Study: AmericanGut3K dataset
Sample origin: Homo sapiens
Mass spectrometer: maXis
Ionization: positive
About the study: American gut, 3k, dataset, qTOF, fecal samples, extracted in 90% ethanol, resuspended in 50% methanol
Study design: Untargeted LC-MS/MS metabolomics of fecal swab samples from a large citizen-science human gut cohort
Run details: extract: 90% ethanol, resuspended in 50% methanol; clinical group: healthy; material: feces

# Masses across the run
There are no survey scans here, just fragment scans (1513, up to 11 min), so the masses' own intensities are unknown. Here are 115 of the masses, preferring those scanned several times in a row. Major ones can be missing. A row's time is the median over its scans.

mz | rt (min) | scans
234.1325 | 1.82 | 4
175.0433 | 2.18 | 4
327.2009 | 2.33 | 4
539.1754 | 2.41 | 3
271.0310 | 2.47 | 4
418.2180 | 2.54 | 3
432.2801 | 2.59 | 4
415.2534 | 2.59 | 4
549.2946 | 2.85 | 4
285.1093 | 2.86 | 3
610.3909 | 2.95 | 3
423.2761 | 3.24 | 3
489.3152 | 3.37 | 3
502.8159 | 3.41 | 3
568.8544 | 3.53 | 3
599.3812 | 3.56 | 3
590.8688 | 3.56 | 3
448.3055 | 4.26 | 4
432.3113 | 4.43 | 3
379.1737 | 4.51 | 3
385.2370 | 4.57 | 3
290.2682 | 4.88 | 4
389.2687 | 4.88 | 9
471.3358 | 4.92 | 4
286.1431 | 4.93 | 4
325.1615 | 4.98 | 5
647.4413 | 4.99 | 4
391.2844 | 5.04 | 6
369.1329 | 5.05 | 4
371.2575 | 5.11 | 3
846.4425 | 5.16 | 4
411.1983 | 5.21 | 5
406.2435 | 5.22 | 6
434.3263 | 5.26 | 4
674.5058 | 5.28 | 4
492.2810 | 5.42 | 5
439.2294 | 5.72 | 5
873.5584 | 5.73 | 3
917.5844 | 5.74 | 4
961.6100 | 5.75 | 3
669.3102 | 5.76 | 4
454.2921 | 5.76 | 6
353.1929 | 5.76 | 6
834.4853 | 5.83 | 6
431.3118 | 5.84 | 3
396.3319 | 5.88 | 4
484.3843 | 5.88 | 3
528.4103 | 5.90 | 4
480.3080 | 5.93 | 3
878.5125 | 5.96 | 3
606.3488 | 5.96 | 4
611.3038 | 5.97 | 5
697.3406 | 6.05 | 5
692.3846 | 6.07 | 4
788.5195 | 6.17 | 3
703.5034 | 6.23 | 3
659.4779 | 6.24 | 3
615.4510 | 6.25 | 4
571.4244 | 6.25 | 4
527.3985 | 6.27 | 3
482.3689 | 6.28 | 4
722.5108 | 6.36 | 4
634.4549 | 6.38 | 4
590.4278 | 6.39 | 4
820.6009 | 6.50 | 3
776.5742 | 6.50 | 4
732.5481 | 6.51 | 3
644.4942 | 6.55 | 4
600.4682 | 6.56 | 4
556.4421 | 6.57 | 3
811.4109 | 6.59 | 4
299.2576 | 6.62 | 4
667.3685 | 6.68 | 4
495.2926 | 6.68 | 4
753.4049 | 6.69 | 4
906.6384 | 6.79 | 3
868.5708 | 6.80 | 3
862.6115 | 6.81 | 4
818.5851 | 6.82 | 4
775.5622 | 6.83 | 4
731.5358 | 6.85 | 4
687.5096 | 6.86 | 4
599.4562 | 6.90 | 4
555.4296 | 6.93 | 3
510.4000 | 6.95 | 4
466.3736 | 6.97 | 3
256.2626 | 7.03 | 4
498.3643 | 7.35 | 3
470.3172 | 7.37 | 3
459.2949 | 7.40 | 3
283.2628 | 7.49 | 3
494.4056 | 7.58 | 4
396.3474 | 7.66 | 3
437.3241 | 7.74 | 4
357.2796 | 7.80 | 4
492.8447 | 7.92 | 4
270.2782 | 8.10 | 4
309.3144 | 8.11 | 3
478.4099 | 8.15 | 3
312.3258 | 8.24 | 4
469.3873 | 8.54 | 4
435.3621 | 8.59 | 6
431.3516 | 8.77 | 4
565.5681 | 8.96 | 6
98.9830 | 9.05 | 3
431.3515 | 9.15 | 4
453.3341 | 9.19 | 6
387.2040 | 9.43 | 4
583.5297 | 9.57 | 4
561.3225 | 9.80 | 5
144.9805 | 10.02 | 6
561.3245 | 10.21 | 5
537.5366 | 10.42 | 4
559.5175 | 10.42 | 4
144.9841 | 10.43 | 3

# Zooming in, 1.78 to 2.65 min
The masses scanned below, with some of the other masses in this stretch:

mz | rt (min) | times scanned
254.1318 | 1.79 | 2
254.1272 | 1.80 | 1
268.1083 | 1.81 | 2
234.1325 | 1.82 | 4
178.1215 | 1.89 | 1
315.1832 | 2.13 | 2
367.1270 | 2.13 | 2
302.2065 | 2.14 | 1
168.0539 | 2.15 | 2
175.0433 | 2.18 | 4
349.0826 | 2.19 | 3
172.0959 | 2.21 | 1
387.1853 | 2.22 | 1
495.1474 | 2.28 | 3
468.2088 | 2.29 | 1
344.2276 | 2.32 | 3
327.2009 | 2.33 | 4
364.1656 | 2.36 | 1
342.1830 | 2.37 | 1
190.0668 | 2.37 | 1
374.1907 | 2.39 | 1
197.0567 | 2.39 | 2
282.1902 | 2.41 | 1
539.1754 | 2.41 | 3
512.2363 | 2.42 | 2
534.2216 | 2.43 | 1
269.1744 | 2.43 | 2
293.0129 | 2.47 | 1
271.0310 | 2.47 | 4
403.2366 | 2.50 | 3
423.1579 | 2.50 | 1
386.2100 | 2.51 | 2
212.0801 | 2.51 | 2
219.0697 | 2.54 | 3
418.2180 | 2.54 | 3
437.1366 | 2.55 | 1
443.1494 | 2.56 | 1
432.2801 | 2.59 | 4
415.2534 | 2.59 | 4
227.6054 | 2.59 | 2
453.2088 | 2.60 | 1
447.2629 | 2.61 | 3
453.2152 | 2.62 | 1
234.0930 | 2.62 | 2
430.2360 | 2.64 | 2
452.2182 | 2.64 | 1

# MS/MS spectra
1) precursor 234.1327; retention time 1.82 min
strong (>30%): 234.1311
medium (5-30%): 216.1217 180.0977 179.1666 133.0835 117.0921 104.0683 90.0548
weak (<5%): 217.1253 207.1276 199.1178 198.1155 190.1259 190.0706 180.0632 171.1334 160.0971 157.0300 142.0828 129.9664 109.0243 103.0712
Neutral losses: H2O to 216.1217. Small ions: 160.0971 C7H14NO3+, 90.0548 C3H8NO2+. No confident formula. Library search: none.

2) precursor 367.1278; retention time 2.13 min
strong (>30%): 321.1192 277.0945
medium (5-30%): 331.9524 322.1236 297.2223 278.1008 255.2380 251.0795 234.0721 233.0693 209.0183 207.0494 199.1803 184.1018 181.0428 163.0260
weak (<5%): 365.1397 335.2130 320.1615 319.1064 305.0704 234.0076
Tentative composition C20H19N2O5+. A better scan would help confirm this.

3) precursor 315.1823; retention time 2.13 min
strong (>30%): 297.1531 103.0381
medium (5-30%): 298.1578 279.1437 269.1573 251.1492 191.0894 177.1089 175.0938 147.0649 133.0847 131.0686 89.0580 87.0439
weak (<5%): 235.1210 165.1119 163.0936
Likely magnesium adduct ion: MgC15H31O3S+.

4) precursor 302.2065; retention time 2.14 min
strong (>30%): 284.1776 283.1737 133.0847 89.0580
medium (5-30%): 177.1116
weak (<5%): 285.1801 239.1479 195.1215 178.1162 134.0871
Likely magnesium adduct ion: MgC16H31O2Na+.

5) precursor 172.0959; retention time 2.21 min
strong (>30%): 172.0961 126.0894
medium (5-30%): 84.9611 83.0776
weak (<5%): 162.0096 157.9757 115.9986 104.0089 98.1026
Ion formula C8H14NO3+; adduct and structure open. A better scan would help confirm this.

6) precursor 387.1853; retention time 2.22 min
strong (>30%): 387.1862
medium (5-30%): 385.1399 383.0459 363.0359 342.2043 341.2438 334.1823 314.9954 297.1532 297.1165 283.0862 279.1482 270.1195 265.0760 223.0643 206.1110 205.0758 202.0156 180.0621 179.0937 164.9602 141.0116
Tentative composition C16H27N4O7+. A better scan would help confirm this.

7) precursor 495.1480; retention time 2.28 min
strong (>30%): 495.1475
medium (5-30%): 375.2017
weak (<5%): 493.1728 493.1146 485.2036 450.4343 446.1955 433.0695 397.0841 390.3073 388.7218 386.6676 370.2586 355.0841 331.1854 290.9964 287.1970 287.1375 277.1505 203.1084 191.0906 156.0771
Tentative composition C19H28KN4O9+. Another ion of the same compound would help confirm this.

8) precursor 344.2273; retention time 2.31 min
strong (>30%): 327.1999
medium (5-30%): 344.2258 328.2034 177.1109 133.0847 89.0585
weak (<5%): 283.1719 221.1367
C14H30O8, seen as [M+NH4]+; assigned to heptaethylene glycol, OCCOCCOCCOCCOCCOCCOCCO. Likely class: Organooxygen compounds.
Peak formulas, by exact mass: 89.0585: C4H9O2+ (piece *CCOCCO) | 133.0847: C6H13O3+ (piece *CCOCCOCCO) | 327.1999: C14H31O8+ (NH3 lost) | 344.2258: precursor
Structure candidates for C14H30O8 [M+NH4]+, most likely first: heptaethylene glycol, OCCOCCOCCOCCOCCOCCOCCO, p=0.97 | not listed, p=0.03

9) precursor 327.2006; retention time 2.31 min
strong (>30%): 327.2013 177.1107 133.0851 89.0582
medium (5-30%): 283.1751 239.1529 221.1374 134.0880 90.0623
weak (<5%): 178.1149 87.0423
Comes out with scan 8, and the two masses fit one molecule, C14H30O8, as [M+NH4]+ there and [M+H]+ here. So this ion is probably C14H31O8+.
Peak formulas, by exact mass: 133.0851: C6H13O3+ | 221.1374: C10H21O5+ | 283.1751: C12H27O7+ (C2H4O lost) | 327.2013: precursor

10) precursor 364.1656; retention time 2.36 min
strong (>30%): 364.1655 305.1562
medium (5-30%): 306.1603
Ion formula C21H22N3O3+; adduct and structure open. A better scan would help confirm this.

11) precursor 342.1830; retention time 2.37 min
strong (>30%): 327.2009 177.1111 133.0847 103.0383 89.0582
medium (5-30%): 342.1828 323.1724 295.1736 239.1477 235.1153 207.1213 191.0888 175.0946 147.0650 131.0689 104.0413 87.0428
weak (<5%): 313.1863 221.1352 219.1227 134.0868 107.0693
Likely magnesium adduct ion: MgC18H28N3S+.

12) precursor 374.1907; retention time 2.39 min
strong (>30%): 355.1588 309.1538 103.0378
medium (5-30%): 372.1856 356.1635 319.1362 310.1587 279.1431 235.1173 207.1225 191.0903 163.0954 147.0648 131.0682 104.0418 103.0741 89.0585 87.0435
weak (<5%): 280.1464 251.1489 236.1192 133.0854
Small ions: 103.0378 C4H7O3+, 89.0585 C4H9O2+, 87.0435 C4H7O2+. No confident formula. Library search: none.

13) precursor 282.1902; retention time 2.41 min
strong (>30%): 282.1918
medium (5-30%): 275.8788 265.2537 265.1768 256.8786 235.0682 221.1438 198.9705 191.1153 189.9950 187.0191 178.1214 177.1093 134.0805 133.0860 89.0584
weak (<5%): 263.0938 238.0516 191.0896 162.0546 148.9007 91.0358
Ion formula C12H28NO6+; adduct and structure open. A better scan would help confirm this.

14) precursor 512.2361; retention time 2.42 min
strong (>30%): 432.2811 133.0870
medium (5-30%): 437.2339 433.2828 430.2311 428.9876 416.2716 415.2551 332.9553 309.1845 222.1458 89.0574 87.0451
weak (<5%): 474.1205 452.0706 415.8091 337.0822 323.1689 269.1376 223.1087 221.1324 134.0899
Tentative composition C18H42NO13S+. A better scan would help confirm this.

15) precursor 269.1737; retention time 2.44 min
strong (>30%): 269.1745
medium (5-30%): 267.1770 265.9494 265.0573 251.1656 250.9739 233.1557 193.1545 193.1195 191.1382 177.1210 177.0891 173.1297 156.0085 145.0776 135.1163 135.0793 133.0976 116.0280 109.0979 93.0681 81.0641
Tentative composition C15H25O4+. A better scan would help confirm this.

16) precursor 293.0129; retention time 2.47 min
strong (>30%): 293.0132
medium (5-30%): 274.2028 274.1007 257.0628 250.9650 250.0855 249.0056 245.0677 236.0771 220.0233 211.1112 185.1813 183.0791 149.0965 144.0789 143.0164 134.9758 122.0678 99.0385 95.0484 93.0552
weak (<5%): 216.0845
Ion formula C9H10N4NaO2S2+; adduct and structure open. Another ion of the same compound would help confirm this.

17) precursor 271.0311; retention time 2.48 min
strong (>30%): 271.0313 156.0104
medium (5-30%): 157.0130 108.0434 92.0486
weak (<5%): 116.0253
Putatively sulfamethizole (C9H10N4O2S2, [M+H]+): Cc1nnc(NS(=O)(=O)c2ccc(N)cc2)s1.
Peak formulas, by exact mass: 92.0486: C6H6N+ (piece *c1ccc(N)cc1) | 108.0434: C6H6NO+ | 156.0104: C6H6NO2S+ (piece *S(=O)(=O)c1ccc(N)cc1) | 271.0313: precursor

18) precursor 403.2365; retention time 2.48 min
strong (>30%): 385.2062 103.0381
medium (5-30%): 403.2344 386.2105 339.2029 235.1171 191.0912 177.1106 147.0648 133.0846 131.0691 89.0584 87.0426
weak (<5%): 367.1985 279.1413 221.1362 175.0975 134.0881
Likely magnesium adduct ion: MgC14H36N4O6Na+.

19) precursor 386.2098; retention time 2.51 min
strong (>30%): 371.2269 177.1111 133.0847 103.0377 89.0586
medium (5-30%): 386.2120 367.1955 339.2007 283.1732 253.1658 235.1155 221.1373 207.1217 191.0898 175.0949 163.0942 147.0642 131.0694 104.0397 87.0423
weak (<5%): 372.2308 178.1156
Likely magnesium adduct ion: MgC13H34N2O9+.

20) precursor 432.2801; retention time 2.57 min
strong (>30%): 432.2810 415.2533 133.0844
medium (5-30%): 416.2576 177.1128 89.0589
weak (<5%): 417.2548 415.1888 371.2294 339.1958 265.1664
[M+NH4]+ of C18H38O10; best candidate, uncertain: Nonaethylene glycol, OCCOCCOCCOCCOCCOCCOCCOCCOCCO. Another ion of the same compound would help confirm this.
Peak formulas, by exact mass: 89.0589: C4H9O2+ | 415.2533: C18H39O10+ (NH3 lost) | 432.2810: precursor

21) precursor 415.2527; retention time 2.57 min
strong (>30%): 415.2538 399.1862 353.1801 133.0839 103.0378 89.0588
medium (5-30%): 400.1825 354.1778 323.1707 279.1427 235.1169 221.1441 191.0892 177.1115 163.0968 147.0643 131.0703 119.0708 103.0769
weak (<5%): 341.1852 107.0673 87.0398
Elutes with scan 20, and the two masses fit one molecule, C18H38O10, as [M+NH4]+ there and [M+H]+ here. Likely Nonaethylene glycol, OCCOCCOCCOCCOCCOCCOCCOCCOCCO (C18H38O10, [M+H]+). Likely class: Organooxygen compounds. A better scan would help confirm this.
Peak formulas, by exact mass: 89.0588: C4H9O2+ (piece *CCOCCO) | 103.0378: C4H7O3+ | 119.0708: C5H11O3+ (piece *COCCOCCO) | 131.0703: C6H11O3+ | 147.0643: C6H11O4+ | 163.0968: C7H15O4+ (piece *COCCOCCOCCO) | 353.1801: C15H29O9+ | 415.2538: precursor
Structure candidates for C18H38O10 [M+H]+, most likely first: Nonaethylene glycol, OCCOCCOCCOCCOCCOCCOCCOCCOCCO, p=0.90 | not listed, p=0.10

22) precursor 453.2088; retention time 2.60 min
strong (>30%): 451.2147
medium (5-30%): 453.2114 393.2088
Elutes with scan 21, and the two masses fit one molecule, C18H38O10, as [M+H]+ there and [M+K]+ here. The ion is then C18H38KO10+.

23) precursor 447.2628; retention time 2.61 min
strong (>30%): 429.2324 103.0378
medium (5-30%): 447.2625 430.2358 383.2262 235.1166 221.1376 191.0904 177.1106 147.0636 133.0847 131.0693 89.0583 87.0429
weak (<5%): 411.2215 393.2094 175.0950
Small ions: 103.0378 C4H7O3+, 87.0429 C4H7O2+. No confident formula. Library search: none.

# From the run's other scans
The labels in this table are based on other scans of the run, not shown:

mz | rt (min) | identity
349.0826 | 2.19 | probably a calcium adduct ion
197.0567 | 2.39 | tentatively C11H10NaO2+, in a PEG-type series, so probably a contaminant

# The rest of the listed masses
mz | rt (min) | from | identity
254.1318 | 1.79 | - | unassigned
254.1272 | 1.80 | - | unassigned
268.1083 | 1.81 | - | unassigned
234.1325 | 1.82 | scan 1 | unassigned
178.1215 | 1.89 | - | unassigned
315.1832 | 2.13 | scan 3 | probably a magnesium adduct ion
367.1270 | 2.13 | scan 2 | tentatively C20H19N2O5+
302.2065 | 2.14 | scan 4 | probably a magnesium adduct ion
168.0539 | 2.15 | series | likely a PEG-type polymer or detergent, one of a series with steps of C2H4O
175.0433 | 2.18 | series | likely a PEG-type polymer or detergent, one of a series with steps of C2H4O
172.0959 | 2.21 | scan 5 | probably C8H14NO3+
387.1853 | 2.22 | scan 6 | tentatively C16H27N4O7+
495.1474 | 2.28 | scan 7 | tentatively C19H28KN4O9+
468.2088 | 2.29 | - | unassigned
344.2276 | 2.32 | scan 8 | heptaethylene glycol, C14H30O8 [M+NH4]+, usually a lab contaminant
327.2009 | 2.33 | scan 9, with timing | probably [M+H]+ of the molecule that gives 344.2276 (heptaethylene glycol), usually a lab contaminant
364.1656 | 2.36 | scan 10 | probably C21H22N3O3+
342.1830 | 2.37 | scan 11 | probably a magnesium adduct ion, in a PEG-type series, so probably a contaminant
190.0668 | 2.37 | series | likely a PEG-type polymer or detergent, one of a series with steps of C2H4O
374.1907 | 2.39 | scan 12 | unassigned
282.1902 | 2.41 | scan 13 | probably C12H28NO6+
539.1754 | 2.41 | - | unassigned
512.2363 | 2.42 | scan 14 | tentatively C18H42NO13S+
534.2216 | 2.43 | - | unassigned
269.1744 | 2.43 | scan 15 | tentatively C15H25O4+
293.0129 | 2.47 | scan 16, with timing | probably [M+Na]+ of the molecule that gives 271.0310 (putatively sulfamethizole), often an added standard
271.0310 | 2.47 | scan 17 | putatively sulfamethizole, C9H10N4O2S2 [M+H]+, often an added standard
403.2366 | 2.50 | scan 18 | probably a magnesium adduct ion
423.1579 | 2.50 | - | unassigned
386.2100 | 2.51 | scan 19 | probably a magnesium adduct ion, in a PEG-type series, so probably a contaminant
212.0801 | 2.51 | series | likely a PEG-type polymer or detergent, one of a series with steps of C2H4O
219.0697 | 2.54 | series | likely a PEG-type polymer or detergent, one of a series with steps of C2H4O
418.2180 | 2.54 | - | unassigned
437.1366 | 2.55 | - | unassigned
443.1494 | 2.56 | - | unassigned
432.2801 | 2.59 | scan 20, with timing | probably [M+NH4]+ of the molecule that gives 415.2534 (likely Nonaethylene glycol), usually a lab contaminant
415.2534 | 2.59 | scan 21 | likely Nonaethylene glycol, C18H38O10 [M+H]+, usually a lab contaminant
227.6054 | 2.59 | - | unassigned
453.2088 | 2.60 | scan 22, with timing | probably [M+K]+ of the molecule that gives 415.2534 (likely Nonaethylene glycol), usually a lab contaminant
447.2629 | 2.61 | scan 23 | unassigned
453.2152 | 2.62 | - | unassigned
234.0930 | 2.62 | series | likely a PEG-type polymer or detergent, one of a series with steps of C2H4O
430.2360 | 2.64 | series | likely a PEG-type polymer or detergent, one of a series with steps of C2H4O
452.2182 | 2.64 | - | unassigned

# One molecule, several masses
- At 2.32 min, 2 masses probably come from one molecule, heptaethylene glycol (C14H30O8), usually a lab contaminant: 344.2276 [M+NH4]+ and 327.2009 [M+H]+.
- At 2.47 min, 2 masses probably come from one molecule, putatively sulfamethizole (C9H10N4O2S2), often an added standard: 271.0310 [M+H]+ and 293.0129 [M+Na]+.
- At 2.59 min, 3 masses probably come from one molecule, likely Nonaethylene glycol (C18H38O10), usually a lab contaminant: 415.2534 [M+H]+, 432.2801 [M+NH4]+ and 453.2088 [M+K]+.